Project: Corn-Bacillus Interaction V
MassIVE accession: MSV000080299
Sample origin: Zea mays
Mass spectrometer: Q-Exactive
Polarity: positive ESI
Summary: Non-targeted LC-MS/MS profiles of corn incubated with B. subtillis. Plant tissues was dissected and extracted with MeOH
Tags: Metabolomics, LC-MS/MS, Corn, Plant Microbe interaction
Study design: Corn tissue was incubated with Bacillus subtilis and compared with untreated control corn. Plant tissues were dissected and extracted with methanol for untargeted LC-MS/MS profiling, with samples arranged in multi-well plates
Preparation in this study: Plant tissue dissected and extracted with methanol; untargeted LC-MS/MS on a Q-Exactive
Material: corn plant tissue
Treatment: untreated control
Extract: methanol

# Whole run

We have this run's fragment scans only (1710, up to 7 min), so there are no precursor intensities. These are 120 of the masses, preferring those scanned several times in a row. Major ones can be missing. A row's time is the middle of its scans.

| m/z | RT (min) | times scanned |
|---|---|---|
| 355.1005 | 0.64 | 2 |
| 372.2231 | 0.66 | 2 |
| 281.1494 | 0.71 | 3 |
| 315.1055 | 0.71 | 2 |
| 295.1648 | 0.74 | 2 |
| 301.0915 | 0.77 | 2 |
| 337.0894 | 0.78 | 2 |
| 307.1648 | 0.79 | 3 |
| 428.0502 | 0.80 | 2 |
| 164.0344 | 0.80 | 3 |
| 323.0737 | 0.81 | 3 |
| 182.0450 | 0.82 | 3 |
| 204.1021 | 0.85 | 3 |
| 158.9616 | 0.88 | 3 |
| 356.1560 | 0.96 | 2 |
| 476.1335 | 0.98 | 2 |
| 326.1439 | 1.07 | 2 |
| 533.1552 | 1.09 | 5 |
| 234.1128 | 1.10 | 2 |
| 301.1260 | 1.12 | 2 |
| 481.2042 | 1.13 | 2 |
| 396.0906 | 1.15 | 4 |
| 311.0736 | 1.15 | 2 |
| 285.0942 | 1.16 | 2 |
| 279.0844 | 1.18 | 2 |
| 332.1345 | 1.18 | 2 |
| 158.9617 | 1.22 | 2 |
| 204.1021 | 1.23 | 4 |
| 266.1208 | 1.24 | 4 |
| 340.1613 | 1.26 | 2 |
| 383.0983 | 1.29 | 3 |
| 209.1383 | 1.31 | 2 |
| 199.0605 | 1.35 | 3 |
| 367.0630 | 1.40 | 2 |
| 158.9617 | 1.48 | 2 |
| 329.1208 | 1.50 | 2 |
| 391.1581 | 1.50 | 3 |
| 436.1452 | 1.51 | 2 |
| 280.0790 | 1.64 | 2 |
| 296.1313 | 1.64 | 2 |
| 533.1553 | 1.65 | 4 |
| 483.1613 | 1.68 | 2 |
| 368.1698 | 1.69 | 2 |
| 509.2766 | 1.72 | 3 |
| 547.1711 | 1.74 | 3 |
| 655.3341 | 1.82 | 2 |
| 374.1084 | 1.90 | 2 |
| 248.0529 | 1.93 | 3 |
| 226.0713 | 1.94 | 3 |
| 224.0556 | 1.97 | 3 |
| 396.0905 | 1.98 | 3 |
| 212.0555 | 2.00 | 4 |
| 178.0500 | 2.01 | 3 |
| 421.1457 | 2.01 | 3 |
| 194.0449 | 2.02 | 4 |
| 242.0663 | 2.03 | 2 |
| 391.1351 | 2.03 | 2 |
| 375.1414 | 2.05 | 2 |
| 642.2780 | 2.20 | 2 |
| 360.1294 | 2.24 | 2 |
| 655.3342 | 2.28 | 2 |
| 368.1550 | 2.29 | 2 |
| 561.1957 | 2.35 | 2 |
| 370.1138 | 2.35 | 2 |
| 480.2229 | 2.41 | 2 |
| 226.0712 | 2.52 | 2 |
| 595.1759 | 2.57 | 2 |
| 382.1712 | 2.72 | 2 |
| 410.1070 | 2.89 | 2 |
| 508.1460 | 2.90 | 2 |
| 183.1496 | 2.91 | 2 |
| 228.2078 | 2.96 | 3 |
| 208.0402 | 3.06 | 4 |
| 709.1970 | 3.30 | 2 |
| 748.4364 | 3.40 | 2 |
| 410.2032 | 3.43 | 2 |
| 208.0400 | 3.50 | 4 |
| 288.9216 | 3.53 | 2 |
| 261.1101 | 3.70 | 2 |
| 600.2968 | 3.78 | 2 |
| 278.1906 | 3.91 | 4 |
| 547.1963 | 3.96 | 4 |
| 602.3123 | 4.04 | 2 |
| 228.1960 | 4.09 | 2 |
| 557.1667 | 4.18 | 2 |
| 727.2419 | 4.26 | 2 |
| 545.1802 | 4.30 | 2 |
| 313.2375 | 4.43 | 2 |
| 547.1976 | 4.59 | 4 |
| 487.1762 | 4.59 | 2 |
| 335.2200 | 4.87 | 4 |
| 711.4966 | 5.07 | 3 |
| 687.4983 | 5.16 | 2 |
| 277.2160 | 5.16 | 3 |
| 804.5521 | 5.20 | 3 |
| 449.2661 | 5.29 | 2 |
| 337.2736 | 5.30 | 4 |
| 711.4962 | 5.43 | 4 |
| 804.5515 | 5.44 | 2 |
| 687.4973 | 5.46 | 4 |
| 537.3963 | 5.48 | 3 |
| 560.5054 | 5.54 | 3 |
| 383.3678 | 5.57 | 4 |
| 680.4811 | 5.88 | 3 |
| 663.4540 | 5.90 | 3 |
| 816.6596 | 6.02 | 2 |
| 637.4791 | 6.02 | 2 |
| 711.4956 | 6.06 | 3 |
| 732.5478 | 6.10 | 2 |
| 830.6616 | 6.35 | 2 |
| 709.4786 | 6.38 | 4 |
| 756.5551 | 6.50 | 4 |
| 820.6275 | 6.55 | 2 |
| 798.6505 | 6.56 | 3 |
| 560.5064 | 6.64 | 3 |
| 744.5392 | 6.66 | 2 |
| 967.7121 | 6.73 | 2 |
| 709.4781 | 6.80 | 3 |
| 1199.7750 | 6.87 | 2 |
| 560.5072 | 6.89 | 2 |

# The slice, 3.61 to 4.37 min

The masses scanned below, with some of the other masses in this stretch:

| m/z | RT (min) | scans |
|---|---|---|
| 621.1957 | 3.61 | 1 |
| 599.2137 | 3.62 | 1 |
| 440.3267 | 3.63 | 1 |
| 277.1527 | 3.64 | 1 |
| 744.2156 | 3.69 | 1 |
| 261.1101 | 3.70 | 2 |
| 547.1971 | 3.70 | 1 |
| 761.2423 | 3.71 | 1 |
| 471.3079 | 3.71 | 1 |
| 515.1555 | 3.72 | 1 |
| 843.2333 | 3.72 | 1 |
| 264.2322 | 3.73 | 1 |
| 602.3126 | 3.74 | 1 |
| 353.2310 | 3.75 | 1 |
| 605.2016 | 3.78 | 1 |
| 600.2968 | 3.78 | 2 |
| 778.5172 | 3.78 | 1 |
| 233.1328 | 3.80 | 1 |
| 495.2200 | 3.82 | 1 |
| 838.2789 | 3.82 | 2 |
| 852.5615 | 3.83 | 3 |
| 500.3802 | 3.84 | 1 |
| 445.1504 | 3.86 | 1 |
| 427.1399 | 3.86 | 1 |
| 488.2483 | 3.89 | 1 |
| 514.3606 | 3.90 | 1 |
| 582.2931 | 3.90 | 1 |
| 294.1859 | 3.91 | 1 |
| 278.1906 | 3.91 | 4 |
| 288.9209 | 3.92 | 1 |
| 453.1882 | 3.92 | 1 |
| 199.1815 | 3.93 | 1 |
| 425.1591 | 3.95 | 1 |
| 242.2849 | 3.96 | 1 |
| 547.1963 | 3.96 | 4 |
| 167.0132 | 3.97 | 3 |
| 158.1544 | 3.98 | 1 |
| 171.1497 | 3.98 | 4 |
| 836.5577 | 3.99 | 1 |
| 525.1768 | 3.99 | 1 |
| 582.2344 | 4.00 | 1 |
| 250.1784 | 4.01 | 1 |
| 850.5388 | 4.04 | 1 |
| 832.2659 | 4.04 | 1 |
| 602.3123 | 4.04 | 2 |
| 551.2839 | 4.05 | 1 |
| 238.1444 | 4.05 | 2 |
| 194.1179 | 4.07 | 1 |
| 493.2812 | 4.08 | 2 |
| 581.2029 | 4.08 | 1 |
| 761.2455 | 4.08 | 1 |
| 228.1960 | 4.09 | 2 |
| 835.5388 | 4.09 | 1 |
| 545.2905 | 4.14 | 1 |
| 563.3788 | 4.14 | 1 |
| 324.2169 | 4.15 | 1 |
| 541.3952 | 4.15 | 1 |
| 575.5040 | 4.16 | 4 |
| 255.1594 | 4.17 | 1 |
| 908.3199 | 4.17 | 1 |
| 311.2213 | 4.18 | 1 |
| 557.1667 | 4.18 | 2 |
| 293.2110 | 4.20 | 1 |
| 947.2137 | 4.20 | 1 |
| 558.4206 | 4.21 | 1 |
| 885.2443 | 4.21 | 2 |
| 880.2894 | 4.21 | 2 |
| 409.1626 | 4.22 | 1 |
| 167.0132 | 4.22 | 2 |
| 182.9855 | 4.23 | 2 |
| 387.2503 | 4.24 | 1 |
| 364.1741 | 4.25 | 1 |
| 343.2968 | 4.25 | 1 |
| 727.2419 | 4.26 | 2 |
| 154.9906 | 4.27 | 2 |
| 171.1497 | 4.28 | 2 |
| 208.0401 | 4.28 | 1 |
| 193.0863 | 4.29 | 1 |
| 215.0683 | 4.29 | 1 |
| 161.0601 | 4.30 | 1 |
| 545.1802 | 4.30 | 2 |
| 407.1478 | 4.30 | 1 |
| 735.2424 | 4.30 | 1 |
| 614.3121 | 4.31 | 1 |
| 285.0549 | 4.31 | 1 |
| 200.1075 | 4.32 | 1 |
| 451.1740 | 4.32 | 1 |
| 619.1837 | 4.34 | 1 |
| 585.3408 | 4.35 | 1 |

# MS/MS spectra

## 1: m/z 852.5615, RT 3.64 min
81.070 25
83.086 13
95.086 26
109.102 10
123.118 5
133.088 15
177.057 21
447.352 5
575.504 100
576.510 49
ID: Tentative composition C43H83NO13P+. Estimated probability 0.86. Class: Glycerophospholipids. This scan alone may not settle the call.
Peak formulas, by exact mass:
  81.070 = C6H9+
  83.086 = C6H11+
  95.086 = C7H11+
  109.102 = C8H13+
  177.057 = C13H7N+•
  575.504 = C37H67O4+

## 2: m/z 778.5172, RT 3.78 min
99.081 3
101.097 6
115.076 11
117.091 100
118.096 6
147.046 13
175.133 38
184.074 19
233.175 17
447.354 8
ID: Fragments with one fitting formula: 117.091 C6H13O2+, 115.076 C6H11O2+. Formula: undetermined. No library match.

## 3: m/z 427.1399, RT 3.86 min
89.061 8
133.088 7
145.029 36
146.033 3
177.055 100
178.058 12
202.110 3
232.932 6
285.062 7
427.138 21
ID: Tentative composition C23H23O8+. Estimated probability 0.84.
Candidates, with the chance of each:
  0.24 Diferuloyl glycerol, COc1cc(C=CC(=O)OCC(O)COC(=O)C=Cc2ccc(O)c(OC)c2)ccc1O as [M+H-H2O]+
  0.05 COc1cc(C=CC(=O)C(CC(=O)O)=C(O)C=Cc2ccc(O)c(OC)c2)ccc1O as [M+H]+
  0.04 1,2-diferuloyl-glycerol, COc1cc(C=CC(=O)OCC(CO)OC(=O)C=Cc2ccc(O)c(OC)c2)ccc1O as [M+H-H2O]+
  0.67 none of these
Peak formulas, by exact mass:
  89.061 = C4H9O2+
  145.029 = C9H5O2+
  177.055 = C10H9O3+
  285.062 = C12H13O8+
  427.138 = C23H23O8+ (precursor)

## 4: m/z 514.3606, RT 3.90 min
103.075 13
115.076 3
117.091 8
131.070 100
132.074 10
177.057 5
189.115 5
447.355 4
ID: Tentative composition C24H52NO10+. Estimated probability 0.66.
Candidates for C24H48O10 [M+NH4]+, with the chance of each:
  0.11 CCCCCCOCCOCCOCCOCCOCCOCCOCCOCCC(=O)OC
  0.89 none of these
Peak formulas, by exact mass:
  103.075 = C5H11O2+
  117.091 = C6H13O2+
  131.070 = C6H11O3+

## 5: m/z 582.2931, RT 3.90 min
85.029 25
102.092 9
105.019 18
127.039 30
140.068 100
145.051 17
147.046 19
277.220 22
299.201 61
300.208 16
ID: Fragments with one fitting formula: 145.051 C7H5N4+, 127.039 C6H7O3+. Formula: undetermined. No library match.

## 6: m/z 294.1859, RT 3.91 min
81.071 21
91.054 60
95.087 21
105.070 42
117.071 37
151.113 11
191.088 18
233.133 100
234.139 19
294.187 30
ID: Tentative composition C20H24NO+. This scan alone may not settle the call. Estimated probability 0.70.
Peak formulas, by exact mass:
  81.071 = C6H9+
  91.054 = C7H7+
  105.070 = C8H9+
  233.133 = C18H17+ (C2H7NO lost)
  294.187 = C20H24NO+ (precursor)

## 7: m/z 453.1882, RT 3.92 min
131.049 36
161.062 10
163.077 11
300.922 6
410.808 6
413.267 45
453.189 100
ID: Tentative composition C24H30NaO7+. This ion alone may not settle the call.

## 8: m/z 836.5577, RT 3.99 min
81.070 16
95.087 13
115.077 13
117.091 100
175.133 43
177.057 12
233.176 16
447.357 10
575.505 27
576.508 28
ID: Fragments with one fitting formula: 117.091 C6H13O2+, 81.070 C6H9+. Formula: undetermined. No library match.

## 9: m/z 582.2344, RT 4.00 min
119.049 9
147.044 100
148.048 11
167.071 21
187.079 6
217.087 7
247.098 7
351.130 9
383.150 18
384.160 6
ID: Ion C31H36NO10+, likely [M+NH4]+ of C31H32O10; structure open. Estimated probability 0.77.
Peak formulas, by exact mass:
  119.049 = C8H7O+
  147.044 = C9H7O2+
  167.071 = C9H11O3+
  217.087 = C13H13O3+
  247.098 = C14H15O4+
  351.130 = C14H23O10+
  383.150 = C22H23O6+
  384.160 = C25H22NO3+

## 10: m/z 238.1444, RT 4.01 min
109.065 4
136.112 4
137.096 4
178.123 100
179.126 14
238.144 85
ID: Ion C13H20NO3+, likely [M+H]+ of C13H19NO3; structure open. Estimated probability 0.77.
Peak formulas, by exact mass:
  136.112 = C9H14N+
  178.123 = C11H16NO+ (C2H4O2 lost)
  238.144 = C13H20NO3+ (precursor)

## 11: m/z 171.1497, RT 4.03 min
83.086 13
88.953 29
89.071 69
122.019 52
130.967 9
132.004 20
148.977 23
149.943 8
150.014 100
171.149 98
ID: Tentative composition C9H19N2O+. This spectrum alone may not be enough to confirm it. Some main peaks are unassigned, so the spectrum may be mixed.

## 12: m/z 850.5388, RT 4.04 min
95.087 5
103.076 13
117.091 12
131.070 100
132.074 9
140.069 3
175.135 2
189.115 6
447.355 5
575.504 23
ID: Fragments with one fitting formula: 131.070 C6H11O3+, 117.091 C6H13O2+, 103.076 C5H11O2+. Formula: undetermined. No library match.

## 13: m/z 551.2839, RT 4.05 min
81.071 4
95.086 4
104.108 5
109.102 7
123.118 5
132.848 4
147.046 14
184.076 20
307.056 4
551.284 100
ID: Fragments with one fitting formula: 104.108 C5H14NO+, 81.071 C6H9+. Commonly read as 104.108 (choline), though other structures fit. Formula: undetermined. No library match.

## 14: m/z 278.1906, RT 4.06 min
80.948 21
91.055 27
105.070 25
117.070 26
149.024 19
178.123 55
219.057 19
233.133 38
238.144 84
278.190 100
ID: Ion formula C20H24N+; adduct and structure open.

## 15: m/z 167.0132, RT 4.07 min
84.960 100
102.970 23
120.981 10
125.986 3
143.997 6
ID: Likely inorganic or metal-containing ion. Estimated probability 0.80.

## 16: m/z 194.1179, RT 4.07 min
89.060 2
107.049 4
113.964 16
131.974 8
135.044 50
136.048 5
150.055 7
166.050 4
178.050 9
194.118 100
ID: Ion C11H16NO2+, likely [M+H]+ of C11H15NO2; structure open. Estimated probability 0.74.
Peak formulas, by exact mass:
  107.049 = C7H7O+ (C4H9NO lost)
  135.044 = C8H7O2+ (C3H9N lost)
  150.055 = C8H8NO2+ (C3H8 lost)
  194.118 = C11H16NO2+ (precursor)

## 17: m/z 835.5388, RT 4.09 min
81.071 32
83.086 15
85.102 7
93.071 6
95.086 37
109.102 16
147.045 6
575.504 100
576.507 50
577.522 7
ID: Ion C43H80O13P+, likely [M+H]+ of C43H79O13P; structure open. Estimated probability 0.79. Class: Glycerophospholipids. This scan alone may not settle the call.
Peak formulas, by exact mass:
  81.071 = C6H9+
  83.086 = C6H11+
  85.102 = C6H13+
  93.071 = C7H9+
  95.086 = C7H11+
  575.504 = C37H67O4+
  577.522 = C37H69O4+

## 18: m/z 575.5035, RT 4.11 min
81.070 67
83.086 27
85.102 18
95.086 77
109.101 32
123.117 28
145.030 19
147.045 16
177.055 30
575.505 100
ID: Ion C37H67O4+, likely [M+H-H2O]+ of C37H68O5; structure open. Estimated probability 0.88. Class: Glycerolipids. This scan alone may not settle the call.
Peak formulas, by exact mass:
  81.070 = C6H9+
  83.086 = C6H11+
  85.102 = C6H13+
  95.086 = C7H11+
  109.101 = C8H13+
  123.117 = C9H15+
  177.055 = C10H9O3+
  575.505 = C37H67O4+ (precursor)

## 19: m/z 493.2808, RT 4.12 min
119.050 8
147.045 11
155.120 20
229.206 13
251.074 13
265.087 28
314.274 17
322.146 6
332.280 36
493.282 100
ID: Ion formula C28H37N4O4+; adduct and structure open. This scan alone may not settle the call.

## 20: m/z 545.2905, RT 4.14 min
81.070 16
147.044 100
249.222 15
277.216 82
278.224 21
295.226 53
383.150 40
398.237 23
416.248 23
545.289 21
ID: Precursor loses C5H7NO3 to 416.248. Fragments with one fitting formula: 81.070 C6H9+. Formula: undetermined. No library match.

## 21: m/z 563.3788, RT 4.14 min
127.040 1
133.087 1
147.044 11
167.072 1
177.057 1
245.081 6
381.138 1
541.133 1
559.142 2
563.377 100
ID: Ion formula C27H56NaO10+; adduct and structure open. This ion alone may not settle the call.

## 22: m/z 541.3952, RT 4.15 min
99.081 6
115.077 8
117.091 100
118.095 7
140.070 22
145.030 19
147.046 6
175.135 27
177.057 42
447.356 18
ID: Likely PPG (9), CC(O)COC(C)COC(C)COC(C)COC(C)COC(C)COC(C)COC(C)COC(C)CO (C27H56O10, [M+H]+).

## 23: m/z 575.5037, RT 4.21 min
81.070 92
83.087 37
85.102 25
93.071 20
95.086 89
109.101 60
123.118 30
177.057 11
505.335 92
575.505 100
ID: Tentative composition C37H67O4+. This spectrum alone may not be enough to confirm it. Estimated probability 0.77.
Peak formulas, by exact mass:
  81.070 = C6H9+
  83.087 = C6H11+
  85.102 = C6H13+
  93.071 = C7H9+
  95.086 = C7H11+
  109.101 = C8H13+
  575.505 = C37H67O4+ (precursor)

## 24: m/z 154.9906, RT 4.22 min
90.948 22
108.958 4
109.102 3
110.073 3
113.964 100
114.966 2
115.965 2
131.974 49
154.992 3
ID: Likely inorganic or metal-containing ion. Estimated probability 0.80.

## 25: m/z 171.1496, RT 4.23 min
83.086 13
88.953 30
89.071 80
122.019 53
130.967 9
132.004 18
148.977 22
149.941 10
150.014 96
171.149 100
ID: Tentative composition C9H19N2O+. This spectrum alone may not be enough to confirm it. Some main peaks are unassigned, so the spectrum may be mixed.

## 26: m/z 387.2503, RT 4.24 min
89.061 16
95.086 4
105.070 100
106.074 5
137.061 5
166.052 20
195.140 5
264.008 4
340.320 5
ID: Tentative composition C22H36NaO4+. This ion alone may not settle the call. Estimated probability 0.72.
Peak formulas, by exact mass:
  95.086 = C7H11+
  105.070 = C8H9+
  137.061 = C8H9O2+

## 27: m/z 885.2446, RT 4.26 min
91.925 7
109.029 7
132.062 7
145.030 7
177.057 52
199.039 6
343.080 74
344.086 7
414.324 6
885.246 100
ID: [M+Na]+ of C40H46O21; a weak lead is COc1cc(C=CC(=O)OCC2OC(COC(C)=O)(OC3OC(COC(C)=O)C(O)C(OC(C)=O)C3OC(C)=O)C(OC(=O)C=Cc3ccc(O)c(OC)c3)C2O)ccc1O or something close to it. Estimated probability 0.52. Class: Carboxylic acids and derivatives.
Peak formulas, by exact mass:
  109.029 = C6H5O2+
  199.039 = C12H7O3+
  885.246 = C40H46NaO21+ (precursor)

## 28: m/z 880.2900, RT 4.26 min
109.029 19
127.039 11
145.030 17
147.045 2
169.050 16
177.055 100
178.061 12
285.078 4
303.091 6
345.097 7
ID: Appears at about the same time as scan 27, and the two masses fit one molecule, C40H46O21, as [M+Na]+ there and [M+NH4]+ here. [M+NH4]+ of C40H46O21; a weak lead is COc1cc(C=CC(=O)OCC2OC(COC(C)=O)(OC3OC(COC(C)=O)C(O)C(OC(C)=O)C3OC(C)=O)C(OC(=O)C=Cc3ccc(O)c(OC)c3)C2O)ccc1O or something close to it. Estimated probability 0.53. Class: Carboxylic acids and derivatives.
Peak formulas, by exact mass:
  109.029 = C6H5O2+
  127.039 = C6H7O3+
  169.050 = C8H9O4+
  177.055 = C10H9O3+
  303.091 = C9H19O11+
  345.097 = C18H17O7+

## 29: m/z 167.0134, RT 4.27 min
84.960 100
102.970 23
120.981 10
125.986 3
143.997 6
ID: Likely inorganic or metal-containing ion. Estimated probability 0.80.

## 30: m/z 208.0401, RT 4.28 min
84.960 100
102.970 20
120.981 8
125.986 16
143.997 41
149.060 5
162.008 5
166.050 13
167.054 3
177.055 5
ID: Reads as calcium adduct ion (CaC7H10N3O2+). Estimated probability 0.80.

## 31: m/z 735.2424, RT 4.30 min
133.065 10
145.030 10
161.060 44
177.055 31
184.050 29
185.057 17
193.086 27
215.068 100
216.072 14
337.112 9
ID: Tentative composition C40H40NaO12+. Estimated probability 0.89.
Peak formulas, by exact mass:
  133.065 = C9H9O+
  161.060 = C10H9O2+
  177.055 = C10H9O3+
  184.050 = C10H9NaO2+•
  185.057 = C10H10NaO2+
  193.086 = C11H13O3+
  215.068 = C11H12NaO3+

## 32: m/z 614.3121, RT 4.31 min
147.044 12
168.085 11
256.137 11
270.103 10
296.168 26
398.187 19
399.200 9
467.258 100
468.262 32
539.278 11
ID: Ion C29H48N3O9S+, likely [M+H]+ of C29H47N3O9S; structure open. Estimated probability 0.76. Class: Carboxylic acids and derivatives. This ion alone may not settle the call.
Peak formulas, by exact mass:
  147.044 = C9H7O2+
  168.085 = C9H14NS+
  256.137 = C13H22NO2S+
  270.103 = C18H12N3+
  296.168 = C16H26NO2S+
  398.187 = C19H30N2O5S+•
  467.258 = C24H39N2O5S+
  539.278 = C27H43N2O7S+ (C2H5NO2 lost)

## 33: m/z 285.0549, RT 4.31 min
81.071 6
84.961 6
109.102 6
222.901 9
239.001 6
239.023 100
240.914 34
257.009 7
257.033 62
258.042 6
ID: Likely metal adduct ion. Estimated probability 0.52.

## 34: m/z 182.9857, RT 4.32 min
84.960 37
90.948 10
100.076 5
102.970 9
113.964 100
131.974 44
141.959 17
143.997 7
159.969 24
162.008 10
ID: Likely inorganic or metal-containing ion. Estimated probability 0.80.

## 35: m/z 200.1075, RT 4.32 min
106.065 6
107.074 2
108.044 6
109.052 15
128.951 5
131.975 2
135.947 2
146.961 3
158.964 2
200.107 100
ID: Ion C13H14NO+, likely [M+H]+ of C13H13NO; structure open. This scan alone may not settle the call. Estimated probability 0.87.
Peak formulas, by exact mass:
  106.065 = C7H8N+ (C6H6O lost)
  107.074 = C7H9N+•
  108.044 = C6H6NO+ (C7H8 lost)
  109.052 = C6H7NO+•
  200.107 = C13H14NO+ (precursor)

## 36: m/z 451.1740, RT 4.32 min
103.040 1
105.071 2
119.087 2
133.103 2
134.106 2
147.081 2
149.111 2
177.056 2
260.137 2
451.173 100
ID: Tentative composition C24H28NaO7+. This scan alone may not settle the call.

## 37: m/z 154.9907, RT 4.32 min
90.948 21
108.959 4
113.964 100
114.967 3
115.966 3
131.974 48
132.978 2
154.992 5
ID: Likely inorganic or metal-containing ion. Estimated probability 0.80.

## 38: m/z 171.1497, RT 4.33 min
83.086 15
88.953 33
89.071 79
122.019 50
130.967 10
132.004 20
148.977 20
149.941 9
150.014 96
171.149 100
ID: Tentative composition C9H19N2O+. This spectrum alone may not be enough to confirm it. Some main peaks are unassigned, so the spectrum may be mixed.

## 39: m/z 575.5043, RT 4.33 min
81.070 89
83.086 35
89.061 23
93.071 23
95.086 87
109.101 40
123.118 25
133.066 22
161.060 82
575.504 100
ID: Tentative composition C37H67O4+.
Peak formulas, by exact mass:
  81.070 = C6H9+
  83.086 = C6H11+
  93.071 = C7H9+
  95.086 = C7H11+
  109.101 = C8H13+
  161.060 = C10H9O2+
  575.504 = C37H67O4+ (precursor)

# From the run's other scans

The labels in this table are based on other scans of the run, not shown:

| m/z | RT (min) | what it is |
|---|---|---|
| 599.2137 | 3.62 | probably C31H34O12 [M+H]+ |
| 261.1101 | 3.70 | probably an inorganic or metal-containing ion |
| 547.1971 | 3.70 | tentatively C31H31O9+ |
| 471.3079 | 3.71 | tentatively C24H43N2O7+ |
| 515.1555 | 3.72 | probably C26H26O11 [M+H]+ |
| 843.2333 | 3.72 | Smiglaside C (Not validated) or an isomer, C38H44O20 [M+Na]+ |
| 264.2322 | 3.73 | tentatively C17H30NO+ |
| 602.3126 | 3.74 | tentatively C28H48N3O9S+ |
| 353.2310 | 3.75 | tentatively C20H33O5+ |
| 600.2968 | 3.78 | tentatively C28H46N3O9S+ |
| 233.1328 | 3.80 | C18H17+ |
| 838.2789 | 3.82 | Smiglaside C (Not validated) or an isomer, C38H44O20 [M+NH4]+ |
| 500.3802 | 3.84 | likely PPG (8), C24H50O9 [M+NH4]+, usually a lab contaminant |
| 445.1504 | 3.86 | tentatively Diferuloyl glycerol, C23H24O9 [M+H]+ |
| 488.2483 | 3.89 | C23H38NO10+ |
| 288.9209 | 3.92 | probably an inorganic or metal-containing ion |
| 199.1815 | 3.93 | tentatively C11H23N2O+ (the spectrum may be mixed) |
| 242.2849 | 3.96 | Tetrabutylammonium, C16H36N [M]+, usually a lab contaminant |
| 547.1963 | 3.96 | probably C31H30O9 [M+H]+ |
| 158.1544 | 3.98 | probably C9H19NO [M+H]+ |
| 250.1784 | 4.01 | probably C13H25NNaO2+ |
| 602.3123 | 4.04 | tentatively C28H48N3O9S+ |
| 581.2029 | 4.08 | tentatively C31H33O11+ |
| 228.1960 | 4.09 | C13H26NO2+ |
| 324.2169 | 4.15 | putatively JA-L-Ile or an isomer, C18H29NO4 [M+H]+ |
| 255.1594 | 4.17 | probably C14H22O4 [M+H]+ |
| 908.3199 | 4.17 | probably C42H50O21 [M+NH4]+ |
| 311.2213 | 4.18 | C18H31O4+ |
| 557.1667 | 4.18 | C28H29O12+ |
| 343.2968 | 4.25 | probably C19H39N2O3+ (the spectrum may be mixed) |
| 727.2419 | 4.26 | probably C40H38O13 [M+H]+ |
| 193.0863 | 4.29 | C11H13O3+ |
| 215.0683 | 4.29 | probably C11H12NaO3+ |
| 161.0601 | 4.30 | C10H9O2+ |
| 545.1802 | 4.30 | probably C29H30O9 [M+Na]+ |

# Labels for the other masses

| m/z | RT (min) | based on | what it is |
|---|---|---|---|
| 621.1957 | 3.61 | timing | probably [M+Na]+ of the molecule that gives 599.2137 (C31H34O12) |
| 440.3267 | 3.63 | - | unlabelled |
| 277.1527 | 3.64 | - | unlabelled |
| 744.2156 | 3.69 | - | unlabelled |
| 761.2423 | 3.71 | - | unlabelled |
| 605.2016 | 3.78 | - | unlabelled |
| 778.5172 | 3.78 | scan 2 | unlabelled |
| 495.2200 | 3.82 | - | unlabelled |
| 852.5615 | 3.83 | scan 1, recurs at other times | tentatively C43H83NO13P+ (perhaps background, or a peak's tail) |
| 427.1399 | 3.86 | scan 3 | tentatively C23H23O8+ |
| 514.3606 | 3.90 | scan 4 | tentatively C24H52NO10+ |
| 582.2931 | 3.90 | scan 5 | unlabelled |
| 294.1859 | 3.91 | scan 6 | tentatively C20H24NO+ |
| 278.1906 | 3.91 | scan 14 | probably C20H24N+ |
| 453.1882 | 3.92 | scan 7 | tentatively C24H30NaO7+ |
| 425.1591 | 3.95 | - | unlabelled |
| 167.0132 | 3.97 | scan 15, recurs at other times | probably an inorganic or metal-containing ion (perhaps background, or a peak's tail) |
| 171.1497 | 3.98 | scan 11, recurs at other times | tentatively C9H19N2O+ (the spectrum may be mixed) (perhaps background, or a peak's tail) |
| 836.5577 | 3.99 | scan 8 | unlabelled |
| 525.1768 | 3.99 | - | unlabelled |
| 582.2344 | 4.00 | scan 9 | probably C31H32O10 [M+NH4]+ |
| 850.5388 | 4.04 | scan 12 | unlabelled |
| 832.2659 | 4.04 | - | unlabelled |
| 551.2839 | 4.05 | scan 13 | unlabelled |
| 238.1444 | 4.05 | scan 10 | probably C13H19NO3 [M+H]+ |
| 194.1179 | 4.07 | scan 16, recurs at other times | probably C11H15NO2 [M+H]+ (perhaps background, or a peak's tail) |
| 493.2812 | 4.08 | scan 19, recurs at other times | probably C28H37N4O4+ (perhaps background, or a peak's tail) |
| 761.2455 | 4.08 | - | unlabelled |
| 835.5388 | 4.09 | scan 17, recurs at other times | probably C43H79O13P [M+H]+ (perhaps background, or a peak's tail) |
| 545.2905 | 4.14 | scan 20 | unlabelled |
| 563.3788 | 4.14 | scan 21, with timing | probably [M+Na]+ of the molecule that gives 541.3952 (likely PPG (9)), usually a lab contaminant |
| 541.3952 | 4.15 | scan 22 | likely PPG (9), C27H56O10 [M+H]+, usually a lab contaminant |
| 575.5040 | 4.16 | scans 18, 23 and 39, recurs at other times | probably C37H68O5 [M+H-H2O]+ (perhaps background, or a peak's tail) |
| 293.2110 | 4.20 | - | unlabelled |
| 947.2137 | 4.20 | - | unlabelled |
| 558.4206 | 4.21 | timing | probably [M+NH4]+ of the molecule that gives 541.3952 (likely PPG (9)), usually a lab contaminant |
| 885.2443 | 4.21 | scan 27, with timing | probably [M+Na]+ of the molecule that gives 880.2894 (C40H46O21) |
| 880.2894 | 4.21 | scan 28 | tentatively COc1cc(C=CC(=O)OCC2OC(COC(C)=O)(OC3OC(COC(C)=O)C(O)C(OC(C)=O)C3OC(C)=O)C(OC(=O)C=Cc3ccc(O)c(OC)c3)C2O)ccc1O or an isomer, C40H46O21 [M+NH4]+ |
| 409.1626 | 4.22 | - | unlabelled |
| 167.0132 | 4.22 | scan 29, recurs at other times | probably an inorganic or metal-containing ion (perhaps background, or a peak's tail) |
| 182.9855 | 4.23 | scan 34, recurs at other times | probably an inorganic or metal-containing ion (perhaps background, or a peak's tail) |
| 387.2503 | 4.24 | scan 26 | tentatively C22H36NaO4+ |
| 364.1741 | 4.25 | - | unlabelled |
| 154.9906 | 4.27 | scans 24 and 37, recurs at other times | probably an inorganic or metal-containing ion (perhaps background, or a peak's tail) |
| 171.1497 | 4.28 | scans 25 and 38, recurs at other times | tentatively C9H19N2O+ (the spectrum may be mixed) (perhaps background, or a peak's tail) |
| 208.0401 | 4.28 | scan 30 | probably a calcium adduct ion |
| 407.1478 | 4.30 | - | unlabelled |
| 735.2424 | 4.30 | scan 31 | tentatively C40H40NaO12+ |
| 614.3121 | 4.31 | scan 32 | probably C29H47N3O9S [M+H]+ |
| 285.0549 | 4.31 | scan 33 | probably a metal adduct ion |
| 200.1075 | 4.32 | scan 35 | probably C13H13NO [M+H]+ |
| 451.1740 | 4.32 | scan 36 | tentatively C24H28NaO7+ |
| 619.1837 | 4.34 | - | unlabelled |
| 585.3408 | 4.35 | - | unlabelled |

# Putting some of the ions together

- At 3.62 min, 2 masses probably come from one molecule, C31H34O12: 599.2137 [M+H]+ and 621.1957 [M+Na]+.
- At 4.15 min, 3 masses probably come from one molecule, likely PPG (9) (C27H56O10), usually a lab contaminant: 541.3952 [M+H]+, 563.3788 [M+Na]+ and 558.4206 [M+NH4]+.
- At 4.21 min, 2 masses probably come from one molecule, tentatively COc1cc(C=CC(=O)OCC2OC(COC(C)=O)(OC3OC(COC(C)=O)C(O)C(OC(C)=O)C3OC(C)=O)C(OC(=O)C=Cc3ccc(O)c(OC)c3)C2O)ccc1O or an isomer (C40H46O21): 880.2894 [M+NH4]+ and 885.2443 [M+Na]+.